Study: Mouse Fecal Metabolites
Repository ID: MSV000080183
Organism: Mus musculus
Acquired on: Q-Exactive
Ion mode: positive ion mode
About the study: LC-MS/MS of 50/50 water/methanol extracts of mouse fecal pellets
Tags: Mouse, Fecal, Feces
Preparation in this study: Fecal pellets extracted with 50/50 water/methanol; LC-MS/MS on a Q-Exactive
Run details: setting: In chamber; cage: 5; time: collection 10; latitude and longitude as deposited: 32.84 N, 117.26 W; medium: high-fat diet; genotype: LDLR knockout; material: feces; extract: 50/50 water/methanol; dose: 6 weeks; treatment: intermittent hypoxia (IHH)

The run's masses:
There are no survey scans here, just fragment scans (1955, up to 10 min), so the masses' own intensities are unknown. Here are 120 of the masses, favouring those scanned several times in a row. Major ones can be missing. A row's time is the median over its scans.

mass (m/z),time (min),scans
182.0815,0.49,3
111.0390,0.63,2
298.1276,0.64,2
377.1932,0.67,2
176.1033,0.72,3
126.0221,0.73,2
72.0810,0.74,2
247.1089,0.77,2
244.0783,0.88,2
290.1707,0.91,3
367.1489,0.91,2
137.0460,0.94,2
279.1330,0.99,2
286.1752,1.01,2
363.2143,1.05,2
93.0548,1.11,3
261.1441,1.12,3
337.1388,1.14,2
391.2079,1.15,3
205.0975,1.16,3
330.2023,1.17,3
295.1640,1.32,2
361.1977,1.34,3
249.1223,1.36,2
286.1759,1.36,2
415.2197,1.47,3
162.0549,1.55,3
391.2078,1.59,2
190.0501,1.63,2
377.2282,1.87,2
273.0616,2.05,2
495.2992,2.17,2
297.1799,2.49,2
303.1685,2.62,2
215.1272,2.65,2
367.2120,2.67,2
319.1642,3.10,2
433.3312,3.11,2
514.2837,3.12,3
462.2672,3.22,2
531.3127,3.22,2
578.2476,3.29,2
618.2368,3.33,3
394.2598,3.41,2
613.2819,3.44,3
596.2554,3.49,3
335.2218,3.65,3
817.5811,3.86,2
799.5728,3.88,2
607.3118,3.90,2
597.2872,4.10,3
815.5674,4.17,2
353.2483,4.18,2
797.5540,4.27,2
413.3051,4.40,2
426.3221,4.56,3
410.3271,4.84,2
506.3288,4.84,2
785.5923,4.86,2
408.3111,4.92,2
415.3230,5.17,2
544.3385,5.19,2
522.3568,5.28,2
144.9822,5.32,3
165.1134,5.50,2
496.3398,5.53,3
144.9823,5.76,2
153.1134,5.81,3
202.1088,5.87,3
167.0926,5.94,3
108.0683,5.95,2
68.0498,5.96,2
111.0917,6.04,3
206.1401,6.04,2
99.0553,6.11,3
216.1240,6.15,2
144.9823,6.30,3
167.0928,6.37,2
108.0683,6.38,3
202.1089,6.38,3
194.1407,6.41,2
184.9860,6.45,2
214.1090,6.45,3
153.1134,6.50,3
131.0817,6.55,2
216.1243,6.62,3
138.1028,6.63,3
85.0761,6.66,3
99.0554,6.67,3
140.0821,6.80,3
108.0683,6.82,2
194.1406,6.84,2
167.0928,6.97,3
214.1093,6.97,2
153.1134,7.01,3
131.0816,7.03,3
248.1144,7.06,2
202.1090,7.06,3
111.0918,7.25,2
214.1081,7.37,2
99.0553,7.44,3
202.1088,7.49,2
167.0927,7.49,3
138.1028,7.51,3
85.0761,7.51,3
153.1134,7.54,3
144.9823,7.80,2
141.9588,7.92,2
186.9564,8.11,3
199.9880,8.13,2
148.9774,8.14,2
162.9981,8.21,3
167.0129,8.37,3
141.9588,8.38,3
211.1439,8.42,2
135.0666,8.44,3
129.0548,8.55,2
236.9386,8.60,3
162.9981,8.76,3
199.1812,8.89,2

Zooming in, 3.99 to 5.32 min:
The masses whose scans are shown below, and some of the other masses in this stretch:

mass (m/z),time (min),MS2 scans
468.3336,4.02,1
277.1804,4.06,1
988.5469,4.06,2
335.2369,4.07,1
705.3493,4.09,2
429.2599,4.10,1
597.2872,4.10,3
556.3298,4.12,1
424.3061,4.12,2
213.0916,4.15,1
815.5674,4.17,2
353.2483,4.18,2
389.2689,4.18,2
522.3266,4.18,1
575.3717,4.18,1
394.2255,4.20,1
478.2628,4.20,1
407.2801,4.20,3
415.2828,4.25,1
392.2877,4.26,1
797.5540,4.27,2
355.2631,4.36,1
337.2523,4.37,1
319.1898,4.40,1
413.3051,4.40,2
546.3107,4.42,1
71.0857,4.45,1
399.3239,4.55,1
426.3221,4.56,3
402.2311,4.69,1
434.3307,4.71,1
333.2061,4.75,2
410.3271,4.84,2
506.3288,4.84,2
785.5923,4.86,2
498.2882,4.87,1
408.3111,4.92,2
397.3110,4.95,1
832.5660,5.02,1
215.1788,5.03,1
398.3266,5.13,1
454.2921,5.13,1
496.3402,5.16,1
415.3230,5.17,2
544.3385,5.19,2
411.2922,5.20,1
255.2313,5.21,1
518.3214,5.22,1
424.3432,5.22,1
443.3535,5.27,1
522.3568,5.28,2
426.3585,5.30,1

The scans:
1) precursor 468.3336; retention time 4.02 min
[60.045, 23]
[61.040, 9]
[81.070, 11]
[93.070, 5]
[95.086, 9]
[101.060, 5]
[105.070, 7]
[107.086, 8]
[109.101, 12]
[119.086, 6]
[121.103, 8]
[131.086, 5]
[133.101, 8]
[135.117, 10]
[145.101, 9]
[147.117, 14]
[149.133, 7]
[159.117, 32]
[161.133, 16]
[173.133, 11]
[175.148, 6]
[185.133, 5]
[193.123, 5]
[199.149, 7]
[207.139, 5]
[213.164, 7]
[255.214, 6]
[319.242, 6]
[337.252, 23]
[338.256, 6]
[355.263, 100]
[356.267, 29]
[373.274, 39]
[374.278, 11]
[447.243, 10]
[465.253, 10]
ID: Composition C26H46NO6+; not identified further. Class: Steroids and steroid derivatives.
Peaks: 81.070 C6H9+; 93.070 C7H9+; 95.086 C7H11+; 101.060 C5H9O2+; 105.070 C8H9+; 107.086 C8H11+; 109.101 C8H13+; 119.086 C9H11+; 131.086 C10H11+; 133.101 C10H13+; 135.117 C10H15+; 145.101 C11H13+; 147.117 C11H15+; 149.133 C11H17+; 159.117 C12H15+; 161.133 C12H17+; 173.133 C13H17+; 175.148 C13H19+; 185.133 C14H17+; 193.123 C12H17O2+; 199.149 C15H19+; 207.139 C13H19O2+; 213.164 C16H21+; 319.242 C24H31+; 337.252 C24H33O+; 355.263 C24H35O2+; 373.274 C24H37O3+

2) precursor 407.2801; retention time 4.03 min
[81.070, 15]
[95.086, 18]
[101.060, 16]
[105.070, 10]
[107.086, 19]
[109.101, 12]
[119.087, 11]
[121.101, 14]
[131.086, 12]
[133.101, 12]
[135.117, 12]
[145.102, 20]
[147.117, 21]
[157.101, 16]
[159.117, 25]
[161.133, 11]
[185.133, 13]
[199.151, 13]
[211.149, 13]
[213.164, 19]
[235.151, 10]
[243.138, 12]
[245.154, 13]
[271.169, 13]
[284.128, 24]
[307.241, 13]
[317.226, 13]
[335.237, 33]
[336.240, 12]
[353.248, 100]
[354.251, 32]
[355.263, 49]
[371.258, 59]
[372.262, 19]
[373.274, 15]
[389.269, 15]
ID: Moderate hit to 3-alpha-7-beta-12-keto, C(=O)(O)CCC(C)C1CCC2C3C(O)CC4CC(O)CCC4(C)C3CC(=O)C12C; C24H38O5 as [M+H]+. The formula is firmer than the structure.
Peaks: 81.070 C6H9+; 95.086 C7H11+; 105.070 C8H9+; 107.086 C8H11+; 109.101 C8H13+; 121.101 C9H13+; 131.086 C10H11+; 133.101 C10H13+; 145.102 C11H13+; 147.117 C11H15+; 157.101 C12H13+; 159.117 C12H15+; 161.133 C12H17+; 185.133 C14H17+; 211.149 C16H19+; 213.164 C16H21+; 245.154 C16H21O2+; 307.241 C23H31+; 317.226 C24H29+; 335.237 C24H31O+; 353.248 C24H33O2+ loss of 3 H2O; 371.258 C24H35O3+ loss of 2 H2O; 389.269 C24H37O4+ loss of H2O

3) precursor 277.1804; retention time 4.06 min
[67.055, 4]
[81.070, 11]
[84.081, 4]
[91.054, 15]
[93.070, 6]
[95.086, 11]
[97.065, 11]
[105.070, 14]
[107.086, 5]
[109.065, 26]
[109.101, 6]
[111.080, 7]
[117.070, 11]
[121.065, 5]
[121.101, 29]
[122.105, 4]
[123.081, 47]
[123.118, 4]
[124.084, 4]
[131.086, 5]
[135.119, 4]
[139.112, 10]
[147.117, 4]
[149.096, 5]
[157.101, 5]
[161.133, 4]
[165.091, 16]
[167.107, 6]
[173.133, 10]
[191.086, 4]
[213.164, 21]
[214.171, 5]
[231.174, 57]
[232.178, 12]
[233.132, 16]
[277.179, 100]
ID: Composition C17H25O3+; not identified further.
Peaks: 67.055 C5H7+; 81.070 C6H9+; 91.054 C7H7+; 93.070 C7H9+; 95.086 C7H11+; 97.065 C6H9O+; 105.070 C8H9+; 107.086 C8H11+; 109.065 C7H9O+; 109.101 C8H13+; 111.080 C7H11O+; 117.070 C9H9+; 121.065 C8H9O+; 121.101 C9H13+; 123.081 C8H11O+; 131.086 C10H11+; 139.112 C9H15O+; 147.117 C11H15+; 149.096 C10H13O+; 157.101 C12H13+; 161.133 C12H17+; 165.091 C10H13O2+; 167.107 C10H15O2+; 173.133 C13H17+; 213.164 C16H21+ loss of CH2O2 + H2O; 231.174 C16H23O+ loss of CH2O2; 277.179 C17H25O3+ precursor

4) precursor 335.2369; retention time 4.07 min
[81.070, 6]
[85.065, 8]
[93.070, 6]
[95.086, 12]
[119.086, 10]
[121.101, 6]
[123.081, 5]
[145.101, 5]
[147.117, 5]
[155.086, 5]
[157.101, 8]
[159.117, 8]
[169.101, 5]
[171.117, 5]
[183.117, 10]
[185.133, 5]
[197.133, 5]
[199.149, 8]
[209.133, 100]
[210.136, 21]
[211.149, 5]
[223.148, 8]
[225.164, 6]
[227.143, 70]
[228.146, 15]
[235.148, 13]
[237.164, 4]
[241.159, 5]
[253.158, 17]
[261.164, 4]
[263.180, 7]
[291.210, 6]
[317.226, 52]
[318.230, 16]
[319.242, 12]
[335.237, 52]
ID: Ion formula probably C24H31O+.
Peaks: 81.070 C6H9+; 85.065 C5H9O+; 93.070 C7H9+; 95.086 C7H11+; 119.086 C9H11+; 121.101 C9H13+; 123.081 C8H11O+; 145.101 C11H13+; 147.117 C11H15+; 155.086 C12H11+; 157.101 C12H13+; 159.117 C12H15+; 169.101 C13H13+; 171.117 C13H15+; 183.117 C14H15+; 185.133 C14H17+; 197.133 C15H17+; 199.149 C15H19+; 209.133 C16H17+; 211.149 C16H19+; 223.148 C17H19+; 225.164 C17H21+; 227.143 C16H19O+; 235.148 C18H19+; 237.164 C18H21+ loss of C6H10O; 241.159 C17H21O+ loss of C7H10; 253.158 C18H21O+ loss of C6H10; 261.164 C20H21+ loss of C4H10O; 263.180 C20H23+ loss of C4H8O; 291.210 C22H27+ loss of C2H4O; 317.226 C24H29+ loss of H2O; 335.237 C24H31O+ precursor

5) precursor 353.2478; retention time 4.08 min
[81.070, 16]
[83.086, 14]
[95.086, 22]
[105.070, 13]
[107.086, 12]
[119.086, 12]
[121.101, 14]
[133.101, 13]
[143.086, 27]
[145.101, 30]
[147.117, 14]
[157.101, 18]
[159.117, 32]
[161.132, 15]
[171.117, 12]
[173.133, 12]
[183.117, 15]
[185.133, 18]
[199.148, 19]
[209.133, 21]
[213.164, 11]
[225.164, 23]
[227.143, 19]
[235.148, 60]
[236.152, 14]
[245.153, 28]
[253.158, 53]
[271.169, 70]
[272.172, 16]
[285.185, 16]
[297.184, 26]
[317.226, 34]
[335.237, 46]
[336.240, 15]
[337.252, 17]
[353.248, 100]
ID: Composition C24H33O2+; not identified further.
Peaks: 81.070 C6H9+; 83.086 C6H11+; 95.086 C7H11+; 105.070 C8H9+; 107.086 C8H11+; 119.086 C9H11+; 121.101 C9H13+; 133.101 C10H13+; 143.086 C11H11+; 145.101 C11H13+; 147.117 C11H15+; 157.101 C12H13+; 159.117 C12H15+; 161.132 C12H17+; 171.117 C13H15+; 173.133 C13H17+; 183.117 C14H15+; 185.133 C14H17+; 199.148 C15H19+; 209.133 C16H17+; 213.164 C16H21+; 225.164 C17H21+; 227.143 C16H19O+; 235.148 C18H19+; 245.153 C16H21O2+; 253.158 C18H21O+; 271.169 C18H23O2+ loss of C6H10; 285.185 C19H25O2+ loss of C5H8; 297.184 C20H25O2+ loss of C4H8; 317.226 C24H29+ loss of 2 H2O; 335.237 C24H31O+ loss of H2O; 353.248 C24H33O2+ precursor

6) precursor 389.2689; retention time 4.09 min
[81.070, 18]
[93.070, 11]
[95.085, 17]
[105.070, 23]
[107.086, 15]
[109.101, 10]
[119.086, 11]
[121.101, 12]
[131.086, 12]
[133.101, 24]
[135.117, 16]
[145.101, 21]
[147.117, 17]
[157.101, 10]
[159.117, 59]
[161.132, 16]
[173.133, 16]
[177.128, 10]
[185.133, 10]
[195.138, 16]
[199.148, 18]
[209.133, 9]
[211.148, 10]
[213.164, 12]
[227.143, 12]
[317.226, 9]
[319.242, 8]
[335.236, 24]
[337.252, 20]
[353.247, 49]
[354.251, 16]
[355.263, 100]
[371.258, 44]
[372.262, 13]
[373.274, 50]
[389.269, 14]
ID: Comes out with scan 2, and the two masses fit one molecule, C24H38O5, as [M+H]+ there and [M+H-H2O]+ here. That would make the ion C24H37O4+.
Peaks: 81.070 C6H9+; 93.070 C7H9+; 95.085 C7H11+; 105.070 C8H9+; 107.086 C8H11+; 109.101 C8H13+; 119.086 C9H11+; 121.101 C9H13+; 131.086 C10H11+; 133.101 C10H13+; 135.117 C10H15+; 145.101 C11H13+; 147.117 C11H15+; 157.101 C12H13+; 159.117 C12H15+; 161.132 C12H17+; 173.133 C13H17+; 177.128 C12H17O+; 185.133 C14H17+; 195.138 C12H19O2+; 199.148 C15H19+; 213.164 C16H21+; 227.143 C16H19O+; 335.236 C24H31O+ loss of 3 H2O; 353.247 C24H33O2+ loss of 2 H2O; 371.258 C24H35O3+ loss of H2O; 389.269 C24H37O4+ precursor

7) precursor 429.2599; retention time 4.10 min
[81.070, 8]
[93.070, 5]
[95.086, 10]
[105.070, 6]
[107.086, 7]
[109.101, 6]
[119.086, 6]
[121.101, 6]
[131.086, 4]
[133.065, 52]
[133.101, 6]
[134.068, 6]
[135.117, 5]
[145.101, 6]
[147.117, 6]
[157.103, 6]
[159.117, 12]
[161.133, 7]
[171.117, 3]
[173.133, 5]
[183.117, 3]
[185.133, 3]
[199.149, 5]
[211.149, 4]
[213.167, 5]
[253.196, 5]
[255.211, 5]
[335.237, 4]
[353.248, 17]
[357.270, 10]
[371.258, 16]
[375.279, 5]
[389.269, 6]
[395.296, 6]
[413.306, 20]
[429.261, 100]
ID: C24H38NaO5+; most likely C24H38O5 as [M+Na]+. No structure assigned.
Possible structures for C24H38O5 [M+Na]+ (probability): 3alpha,6beta,7beta-Trihydroxy-5beta-chol-22-en-24-oic Acid, CC(C=CC(=O)O)C1CCC2C3C(O)C(O)C4CC(O)CCC4(C)C3CCC12C (0.09); 7-Ketodeoxycholic acid, CC(CCC(=O)O)C1CCC2C3C(=O)CC4CC(O)CCC4(C)C3CC(O)C12C (0.09); not listed (0.82)
Peaks: 81.070 C6H9+; 93.070 C7H9+; 95.086 C7H11+; 105.070 C8H9+; 107.086 C8H11+; 109.101 C8H13+; 119.086 C9H11+; 121.101 C9H13+; 131.086 C10H11+; 133.065 C9H9O+; 133.101 C10H13+; 135.117 C10H15+; 145.101 C11H13+; 147.117 C11H15+; 159.117 C12H15+; 161.133 C12H17+; 171.117 C13H15+; 173.133 C13H17+; 183.117 C14H15+; 185.133 C14H17+; 199.149 C15H19+; 211.149 C16H19+; 253.196 C19H25+; 255.211 C19H27+; 429.261 C24H38NaO5+ precursor

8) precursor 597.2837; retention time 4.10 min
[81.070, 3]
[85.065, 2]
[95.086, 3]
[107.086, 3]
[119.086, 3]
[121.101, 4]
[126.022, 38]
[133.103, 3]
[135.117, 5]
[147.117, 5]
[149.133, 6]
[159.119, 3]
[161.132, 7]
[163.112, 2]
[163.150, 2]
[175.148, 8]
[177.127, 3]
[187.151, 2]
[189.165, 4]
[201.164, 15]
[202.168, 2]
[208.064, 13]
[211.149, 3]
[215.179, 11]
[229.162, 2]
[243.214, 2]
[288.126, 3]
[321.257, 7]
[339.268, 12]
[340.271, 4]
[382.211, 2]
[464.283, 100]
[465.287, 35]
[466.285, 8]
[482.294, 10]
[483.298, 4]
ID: Taurochenodeoxycholic acid 3-sulfate, CC(CCC(=O)NCCS(=O)(=O)O)C1CCC2C3C(O)CC4CC(OS(=O)(=O)O)CCC4(C)C3CCC12C or a close isomer (C26H45NO9S2, [M+NH4]+).
Possible structures for C26H45NO9S2 [M+NH4]+ (probability): Taurochenodeoxycholic acid 3-sulfate, CC(CCC(=O)NCCS(=O)(=O)O)C1CCC2C3C(O)CC4CC(OS(=O)(=O)O)CCC4(C)C3CCC12C (0.38); Taurochenodeoxycholic acid 7-sulfate, CC(CCC(=O)NCCS(=O)(=O)O)C1CCC2C3C(OS(=O)(=O)O)CC4CC(O)CCC4(C)C3CCC12C (0.12); taurodeoxycholic acid 3-sulfate, CC(CCC(=O)NCCS(=O)(=O)O)C1CCC2C3CCC4CC(OS(=O)(=O)O)CCC4(C)C3CC(O)C12C (0.09); not listed (0.41)
Peaks: 121.101 C9H13+; 126.022 C2H8NO3S+; 135.117 C10H15+; 147.117 C11H15+; 149.133 C11H17+; 161.132 C12H17+; 175.148 C13H19+; 189.165 C14H21+; 201.164 C15H21+; 208.064 C7H14NO4S+; 215.179 C16H23+; 339.268 C24H35O+; 464.283 C22H42NO9+; 482.294 C23H48NO5S2+

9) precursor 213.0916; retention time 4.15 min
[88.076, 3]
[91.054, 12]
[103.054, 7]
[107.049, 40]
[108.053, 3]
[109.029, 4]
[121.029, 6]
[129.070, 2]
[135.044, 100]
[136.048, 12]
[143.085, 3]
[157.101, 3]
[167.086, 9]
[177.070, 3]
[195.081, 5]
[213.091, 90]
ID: Composition C14H13O2+; not identified further.
Peaks: 91.054 C7H7+; 103.054 C8H7+; 107.049 C7H7O+; 121.029 C7H5O2+ loss of C7H8; 135.044 C8H7O2+ loss of C6H6; 167.086 C13H11+ loss of CH2O2; 195.081 C14H11O+ loss of H2O; 213.091 C14H13O2+ precursor

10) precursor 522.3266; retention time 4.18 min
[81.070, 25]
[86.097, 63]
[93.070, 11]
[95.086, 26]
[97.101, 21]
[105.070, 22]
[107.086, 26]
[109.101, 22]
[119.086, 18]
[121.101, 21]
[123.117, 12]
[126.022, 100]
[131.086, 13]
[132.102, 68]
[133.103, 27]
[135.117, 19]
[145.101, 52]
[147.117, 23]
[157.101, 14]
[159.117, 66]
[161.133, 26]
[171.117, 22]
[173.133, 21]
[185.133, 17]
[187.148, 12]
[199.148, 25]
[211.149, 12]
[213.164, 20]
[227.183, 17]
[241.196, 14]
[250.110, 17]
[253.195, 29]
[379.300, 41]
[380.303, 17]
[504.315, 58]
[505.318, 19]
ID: Level 4: C29H48NO5S+.
Peaks: 81.070 C6H9+; 86.097 C5H12N+; 93.070 C7H9+; 95.086 C7H11+; 97.101 C7H13+; 105.070 C8H9+; 107.086 C8H11+; 109.101 C8H13+; 119.086 C9H11+; 121.101 C9H13+; 123.117 C9H15+; 126.022 C2H8NO3S+; 131.086 C10H11+; 132.102 C6H14NO2+; 135.117 C10H15+; 145.101 C11H13+; 147.117 C11H15+; 157.101 C12H13+; 159.117 C12H15+; 161.133 C12H17+; 171.117 C13H15+; 173.133 C13H17+; 185.133 C14H17+; 187.148 C14H19+; 199.148 C15H19+; 211.149 C16H19+; 213.164 C16H21+; 227.183 C14H27S+; 241.196 C18H25+; 250.110 C10H20NO4S+; 253.195 C19H25+; 379.300 C27H39O+; 504.315 C29H46NO4S+ loss of H2O

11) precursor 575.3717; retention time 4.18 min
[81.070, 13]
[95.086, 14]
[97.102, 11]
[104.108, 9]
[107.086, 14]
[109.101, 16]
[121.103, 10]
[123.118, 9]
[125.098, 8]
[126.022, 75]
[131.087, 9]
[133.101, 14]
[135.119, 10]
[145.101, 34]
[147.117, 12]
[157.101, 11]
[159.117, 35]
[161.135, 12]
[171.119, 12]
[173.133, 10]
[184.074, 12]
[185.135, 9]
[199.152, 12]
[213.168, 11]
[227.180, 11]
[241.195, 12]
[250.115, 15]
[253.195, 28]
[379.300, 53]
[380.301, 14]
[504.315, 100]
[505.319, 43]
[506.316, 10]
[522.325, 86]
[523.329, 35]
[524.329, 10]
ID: Tentatively CC(CCCC(C)C1CCC2C3C(O)CC4CC(O)CCC4(C)C3CC(O)C12C)C(=O)NCCS(=O)(=O)O or a related isomer (C29H51NO7S, [M+NH4]+).
Possible structures for C29H51NO7S [M+NH4]+ (probability): CC(CCCC(C)C1CCC2C3C(O)CC4CC(O)CCC4(C)C3CC(O)C12C)C(=O)NCCS(=O)(=O)O (0.27); CC(CCCC(C)C1CCC2C3C(O)CC4CC(O)CC(O)C4(C)C3CCC12C)C(=O)NCCS(=O)(=O)O (0.03); not listed (0.70)
Peaks: 81.070 C6H9+; 95.086 C7H11+; 107.086 C8H11+; 109.101 C8H13+; 126.022 C2H8NO3S+; 133.101 C10H13+; 145.101 C11H13+; 147.117 C11H15+; 157.101 C12H13+; 159.117 C12H15+; 171.119 C10H19S+; 173.133 C13H17+; 185.135 C11H21S+; 199.152 C12H23S+; 213.168 C13H25S+; 227.180 C17H23+; 241.195 C18H25+; 253.195 C19H25+; 504.315 C29H46NO4S+; 506.316 C25H48NO7S+ loss of C4H7N; 522.325 C29H48NO5S+ loss of 2 H2O + NH3

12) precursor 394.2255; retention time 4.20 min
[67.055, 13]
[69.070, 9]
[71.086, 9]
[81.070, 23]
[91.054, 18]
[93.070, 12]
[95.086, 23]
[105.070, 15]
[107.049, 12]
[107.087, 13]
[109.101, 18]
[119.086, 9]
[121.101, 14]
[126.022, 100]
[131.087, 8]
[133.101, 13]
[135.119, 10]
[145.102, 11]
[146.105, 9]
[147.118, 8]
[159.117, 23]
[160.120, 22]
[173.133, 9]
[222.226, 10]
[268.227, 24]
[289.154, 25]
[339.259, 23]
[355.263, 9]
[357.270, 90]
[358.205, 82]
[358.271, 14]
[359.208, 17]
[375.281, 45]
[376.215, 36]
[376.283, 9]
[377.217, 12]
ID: C18H36NO6S+; most likely C18H35NO6S as [M+H]+. No structure assigned.
Possible structures for C18H35NO6S [M+H]+ (probability): O=C(O)CCCCCCCCCCCCCCC(=O)NCCS(=O)(=O)O (in silico) (0.19); not listed (0.81)
Peaks: 67.055 C5H7+; 69.070 C5H9+; 71.086 C5H11+; 81.070 C6H9+; 91.054 C7H7+; 93.070 C7H9+; 95.086 C7H11+; 105.070 C8H9+; 107.049 C7H7O+; 109.101 C8H13+; 119.086 C9H11+; 121.101 C9H13+; 126.022 C2H8NO3S+; 133.101 C10H13+; 145.102 C11H13+; 147.118 C11H15+; 159.117 C12H15+; 173.133 C13H17+; 268.227 C16H30NO2+; 358.205 C18H32NO4S+ loss of 2 H2O; 376.215 C18H34NO5S+ loss of H2O

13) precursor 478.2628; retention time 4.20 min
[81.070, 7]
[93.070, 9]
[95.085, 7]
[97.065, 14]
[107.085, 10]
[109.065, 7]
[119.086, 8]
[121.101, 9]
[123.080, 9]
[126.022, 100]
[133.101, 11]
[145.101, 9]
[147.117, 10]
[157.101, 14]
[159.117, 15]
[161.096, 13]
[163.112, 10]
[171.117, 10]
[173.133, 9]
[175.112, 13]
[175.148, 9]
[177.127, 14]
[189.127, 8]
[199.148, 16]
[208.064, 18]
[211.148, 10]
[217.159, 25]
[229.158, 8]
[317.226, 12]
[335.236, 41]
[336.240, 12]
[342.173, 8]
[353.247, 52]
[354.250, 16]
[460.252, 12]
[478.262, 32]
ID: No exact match. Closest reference: taurohyocholic acid, CC(CCC(=O)NCCS(=O)(=O)O)C1CCC2C3C(O)C(O)C4CC(O)CCC4(C)C3CCC12C ([M+H-2H2O]+ 480.2778), shifted by -2.0157 (-H2). Ion formula C26H40NO5S+. The formula is firmer than the structure.
Peaks: 81.070 C6H9+; 93.070 C7H9+; 95.085 C7H11+; 107.085 C8H11+; 119.086 C9H11+; 121.101 C9H13+; 123.080 C8H11O+; 126.022 C2H8NO3S+; 133.101 C10H13+; 145.101 C11H13+; 147.117 C11H15+; 157.101 C12H13+; 159.117 C12H15+; 161.096 C11H13O+; 163.112 C11H15O+; 171.117 C13H15+; 173.133 C13H17+; 175.112 C12H15O+; 175.148 C13H19+; 177.127 C12H17O+; 189.127 C13H17O+; 199.148 C15H19+; 208.064 C7H14NO4S+; 211.148 C16H19+; 317.226 C24H29+; 335.236 C24H31O+; 353.247 C24H33O2+; 460.252 C26H38NO4S+ loss of H2O; 478.262 C26H40NO5S+ precursor

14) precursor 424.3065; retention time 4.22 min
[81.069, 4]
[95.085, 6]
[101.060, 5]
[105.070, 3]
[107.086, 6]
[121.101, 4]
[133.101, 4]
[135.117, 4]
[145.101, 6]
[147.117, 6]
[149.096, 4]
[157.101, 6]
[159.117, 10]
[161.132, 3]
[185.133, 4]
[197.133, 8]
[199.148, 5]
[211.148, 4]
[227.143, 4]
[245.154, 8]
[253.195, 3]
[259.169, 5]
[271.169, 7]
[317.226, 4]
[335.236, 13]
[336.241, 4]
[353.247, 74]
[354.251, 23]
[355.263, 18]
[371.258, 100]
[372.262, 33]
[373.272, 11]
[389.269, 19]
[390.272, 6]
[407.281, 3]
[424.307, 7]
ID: Appears at about the same time as scan 2, and together they fit one molecule, C24H38O5, as [M+H]+ there and [M+NH4]+ here. Without that clue: Likely 3-Dehydrocholic acid, CC(CCC(=O)O)C1CCC2C3C(O)CC4CC(=O)CCC4(C)C3CC(O)C12C or a close isomer (C24H38O5, [M+NH4]+).
Possible structures for C24H38O5 [M+NH4]+ (probability): 3-Dehydrocholic acid, CC(CCC(=O)O)C1CCC2C3C(O)CC4CC(=O)CCC4(C)C3CC(O)C12C (0.38); not listed (0.62)
Peaks: 81.069 C6H9+; 95.085 C7H11+; 101.060 C5H9O2+; 107.086 C8H11+; 121.101 C9H13+; 135.117 C10H15+; 145.101 C11H13+; 147.117 C11H15+; 157.101 C12H13+; 159.117 C12H15+; 185.133 C14H17+; 197.133 C15H17+; 199.148 C15H19+; 335.236 C24H31O+; 353.247 C24H33O2+; 371.258 C24H35O3+ loss of 2 H2O + NH3; 389.269 C24H37O4+ loss of H2O + NH3; 424.307 C24H42NO5+ precursor

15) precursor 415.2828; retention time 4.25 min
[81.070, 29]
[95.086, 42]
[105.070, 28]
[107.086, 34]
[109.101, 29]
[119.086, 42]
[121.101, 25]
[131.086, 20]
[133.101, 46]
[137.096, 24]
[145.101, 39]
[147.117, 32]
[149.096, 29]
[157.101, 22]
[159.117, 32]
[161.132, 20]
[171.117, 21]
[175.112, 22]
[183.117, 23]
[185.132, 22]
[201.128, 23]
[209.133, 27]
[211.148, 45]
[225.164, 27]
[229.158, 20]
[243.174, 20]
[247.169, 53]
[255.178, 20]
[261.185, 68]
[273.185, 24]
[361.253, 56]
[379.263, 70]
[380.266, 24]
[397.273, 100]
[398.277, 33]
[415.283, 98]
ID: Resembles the [M+H-H2O]+ spectrum of 3-Dehydrocholic acid (CC(CCC(=O)O)C1CCC2C3C(O)CC4CC(=O)CCC4(C)C3CC(O)C12C, m/z 389.2686); the precursor differs by +C2H2. That gives C26H39O4+. The formula is firmer than the structure.
Peaks: 105.070 C8H9+; 107.086 C8H11+; 119.086 C9H11+; 121.101 C9H13+; 131.086 C10H11+; 133.101 C10H13+; 145.101 C11H13+; 147.117 C11H15+; 149.096 C10H13O+; 157.101 C12H13+; 159.117 C12H15+; 161.132 C12H17+; 171.117 C13H15+; 175.112 C12H15O+; 183.117 C14H15+; 185.132 C14H17+; 201.128 C14H17O+; 209.133 C16H17+; 211.148 C16H19+; 225.164 C17H21+; 229.158 C16H21O+; 243.174 C17H23O+; 247.169 C16H23O2+; 261.185 C17H25O2+; 273.185 C18H25O2+; 361.253 C26H33O+ loss of 3 H2O; 379.263 C26H35O2+ loss of 2 H2O; 397.273 C26H37O3+ loss of H2O; 415.283 C26H39O4+ precursor

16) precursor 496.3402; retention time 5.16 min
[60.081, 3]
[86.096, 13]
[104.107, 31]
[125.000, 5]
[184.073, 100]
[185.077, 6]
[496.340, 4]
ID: Lipid: LPC 16:0 (C24H50NO7P, [M+H]+).
Peaks: 86.096 C5H12N+; 104.107 C5H14NO+; 125.000 C2H6O4P+; 184.073 C5H15NO4P+; 496.340 C24H51NO7P+ precursor

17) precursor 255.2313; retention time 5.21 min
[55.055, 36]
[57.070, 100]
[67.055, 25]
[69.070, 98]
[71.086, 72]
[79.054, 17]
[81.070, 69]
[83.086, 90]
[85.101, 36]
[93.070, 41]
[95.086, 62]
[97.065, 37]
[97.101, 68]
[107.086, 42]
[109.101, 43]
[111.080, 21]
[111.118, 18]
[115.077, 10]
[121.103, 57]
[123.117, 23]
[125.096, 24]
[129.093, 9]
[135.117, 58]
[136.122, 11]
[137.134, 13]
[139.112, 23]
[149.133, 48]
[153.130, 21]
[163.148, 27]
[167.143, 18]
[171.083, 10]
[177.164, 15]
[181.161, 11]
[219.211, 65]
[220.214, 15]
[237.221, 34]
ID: Composition C16H31O2+; not identified further.
Peaks: 55.055 C4H7+; 57.070 C4H9+; 67.055 C5H7+; 69.070 C5H9+; 71.086 C5H11+; 79.054 C6H7+; 81.070 C6H9+; 83.086 C6H11+; 85.101 C6H13+; 93.070 C7H9+; 95.086 C7H11+; 97.065 C6H9O+; 97.101 C7H13+; 107.086 C8H11+; 109.101 C8H13+; 111.080 C7H11O+; 123.117 C9H15+; 125.096 C8H13O+; 135.117 C10H15+; 139.112 C9H15O+; 167.143 C11H19O+ loss of C5H12O; 177.164 C13H21+; 219.211 C16H27+ loss of 2 H2O; 237.221 C16H29O+ loss of H2O

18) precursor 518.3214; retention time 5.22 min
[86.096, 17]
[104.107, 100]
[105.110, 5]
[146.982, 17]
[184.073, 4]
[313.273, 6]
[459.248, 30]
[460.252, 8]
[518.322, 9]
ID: Appears at about the same time as scan 16, and together they fit one molecule, C24H50NO7P, as [M+H]+ there and [M+Na]+ here. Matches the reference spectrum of LPC 16:0: C24H50NO7P, ion [M+Na]+.
Peaks: 86.096 C5H12N+; 104.107 C5H14NO+; 146.982 C2H5NaO4P+; 313.273 C19H37O3+; 459.248 C21H41NaO7P+ loss of C3H9N; 518.322 C24H50NNaO7P+ precursor

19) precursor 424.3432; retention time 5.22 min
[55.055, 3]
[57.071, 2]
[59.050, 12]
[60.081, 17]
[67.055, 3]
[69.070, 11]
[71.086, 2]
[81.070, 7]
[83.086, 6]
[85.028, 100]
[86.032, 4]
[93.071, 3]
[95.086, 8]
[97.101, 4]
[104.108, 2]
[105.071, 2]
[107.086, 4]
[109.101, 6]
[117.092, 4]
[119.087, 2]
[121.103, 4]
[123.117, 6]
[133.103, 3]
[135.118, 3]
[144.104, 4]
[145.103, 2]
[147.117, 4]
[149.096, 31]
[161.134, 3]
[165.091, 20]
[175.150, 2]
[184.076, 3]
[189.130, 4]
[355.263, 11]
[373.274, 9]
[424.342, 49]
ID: Composition C25H46NO4+; not identified further.
Peaks: 59.050 C3H7O+; 60.081 C3H10N+; 69.070 C5H9+; 81.070 C6H9+; 83.086 C6H11+; 85.028 C4H5O2+; 95.086 C7H11+; 97.101 C7H13+; 107.086 C8H11+; 109.101 C8H13+; 123.117 C9H15+; 147.117 C11H15+; 149.096 C10H13O+; 165.091 C10H13O2+; 424.342 C25H46NO4+ precursor

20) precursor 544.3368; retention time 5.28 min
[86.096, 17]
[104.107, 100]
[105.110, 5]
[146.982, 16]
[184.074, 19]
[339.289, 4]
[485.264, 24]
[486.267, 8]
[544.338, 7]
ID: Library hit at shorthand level: LPC 18:1 | C26H52NO7P | [M+Na]+. The chain is known only by its carbons and double bonds.
Peaks: 86.096 C5H12N+; 104.107 C5H14NO+; 146.982 C2H5NaO4P+; 485.264 C23H43NaO7P+ loss of C3H9N; 544.338 C26H52NNaO7P+ precursor

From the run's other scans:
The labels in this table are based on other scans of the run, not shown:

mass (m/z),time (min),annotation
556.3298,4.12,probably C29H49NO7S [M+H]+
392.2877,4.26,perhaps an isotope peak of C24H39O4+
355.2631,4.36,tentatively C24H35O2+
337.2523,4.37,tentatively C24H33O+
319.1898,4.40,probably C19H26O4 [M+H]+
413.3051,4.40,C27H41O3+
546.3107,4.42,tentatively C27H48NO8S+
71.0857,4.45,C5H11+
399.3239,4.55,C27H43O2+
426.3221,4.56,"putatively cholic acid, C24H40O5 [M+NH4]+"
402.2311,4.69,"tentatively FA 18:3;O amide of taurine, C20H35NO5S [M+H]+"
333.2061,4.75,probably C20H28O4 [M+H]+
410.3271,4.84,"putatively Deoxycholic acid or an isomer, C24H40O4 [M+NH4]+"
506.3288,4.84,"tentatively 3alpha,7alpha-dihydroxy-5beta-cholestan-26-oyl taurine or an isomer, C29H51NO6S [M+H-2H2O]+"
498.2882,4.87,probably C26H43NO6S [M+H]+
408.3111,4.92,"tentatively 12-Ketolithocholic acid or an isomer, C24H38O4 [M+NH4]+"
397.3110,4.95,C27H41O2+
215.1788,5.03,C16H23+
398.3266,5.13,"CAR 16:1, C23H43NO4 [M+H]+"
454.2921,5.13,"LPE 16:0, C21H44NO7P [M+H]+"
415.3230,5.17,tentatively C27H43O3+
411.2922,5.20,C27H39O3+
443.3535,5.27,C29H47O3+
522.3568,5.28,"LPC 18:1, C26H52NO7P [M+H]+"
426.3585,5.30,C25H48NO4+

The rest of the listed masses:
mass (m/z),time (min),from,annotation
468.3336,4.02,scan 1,C26H46NO6+
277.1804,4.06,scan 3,C17H25O3+
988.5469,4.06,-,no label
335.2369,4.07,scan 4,tentatively C24H31O+
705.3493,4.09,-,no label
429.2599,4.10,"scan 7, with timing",probably [M+Na]+ of the molecule that gives 424.3061 (likely 3-Dehydrocholic acid or an isomer)
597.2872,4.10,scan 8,"Taurochenodeoxycholic acid 3-sulfate or an isomer, C26H45NO9S2 [M+NH4]+"
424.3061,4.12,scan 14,"likely 3-Dehydrocholic acid or an isomer, C24H38O5 [M+NH4]+"
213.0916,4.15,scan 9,C14H13O2+
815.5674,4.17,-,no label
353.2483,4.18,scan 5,C24H33O2+
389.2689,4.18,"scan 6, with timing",probably [M+H-H2O]+ of the molecule that gives 424.3061 (likely 3-Dehydrocholic acid or an isomer)
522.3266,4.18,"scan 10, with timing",probably [M+H-2H2O]+ of the molecule that gives 575.3717 (C29H51NO7S)
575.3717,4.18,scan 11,"tentatively CC(CCCC(C)C1CCC2C3C(O)CC4CC(O)CCC4(C)C3CC(O)C12C)C(=O)NCCS(=O)(=O)O or an isomer, C29H51NO7S [M+NH4]+"
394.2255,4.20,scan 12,probably C18H35NO6S [M+H]+
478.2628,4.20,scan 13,C26H40NO5S+
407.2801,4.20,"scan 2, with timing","tentatively 3-alpha-7-beta-12-keto or an isomer, C24H38O5 [M+H]+, though it may just be [M+H]+ of the molecule that gives 424.3061 (likely 3-Dehydrocholic acid or an isomer)"
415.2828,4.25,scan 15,C26H39O4+
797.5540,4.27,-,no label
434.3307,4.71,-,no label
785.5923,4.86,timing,probably [2M+H]+ of the molecule that gives 410.3271 (putatively Deoxycholic acid or an isomer)
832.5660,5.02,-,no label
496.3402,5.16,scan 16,"LPC 16:0, C24H50NO7P [M+H]+"
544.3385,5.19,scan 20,"putatively LPC 18:1, C26H52NO7P [M+Na]+"
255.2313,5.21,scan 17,C16H31O2+
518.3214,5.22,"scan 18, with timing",probably [M+Na]+ of the molecule that gives 496.3402 (LPC 16:0)
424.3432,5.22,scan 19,C25H46NO4+

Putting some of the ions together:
- At 4.12 min, 3 masses probably come from one molecule, likely 3-Dehydrocholic acid or an isomer (C24H38O5): 424.3061 [M+NH4]+, 429.2599 [M+Na]+ and 389.2689 [M+H-H2O]+.
- At 4.18 min, 2 masses probably come from one molecule, tentatively CC(CCCC(C)C1CCC2C3C(O)CC4CC(O)CCC4(C)C3CC(O)C12C)C(=O)NCCS(=O)(=O)O or an isomer (C29H51NO7S): 575.3717 [M+NH4]+ and 522.3266 [M+H-2H2O]+.
- At 4.84 min, 2 masses probably come from one molecule, putatively Deoxycholic acid or an isomer (C24H40O4): 410.3271 [M+NH4]+ and 785.5923 [2M+H]+.
- At 5.16 min, 2 masses probably come from one molecule, LPC 16:0 (C24H50NO7P): 496.3402 [M+H]+ and 518.3214 [M+Na]+.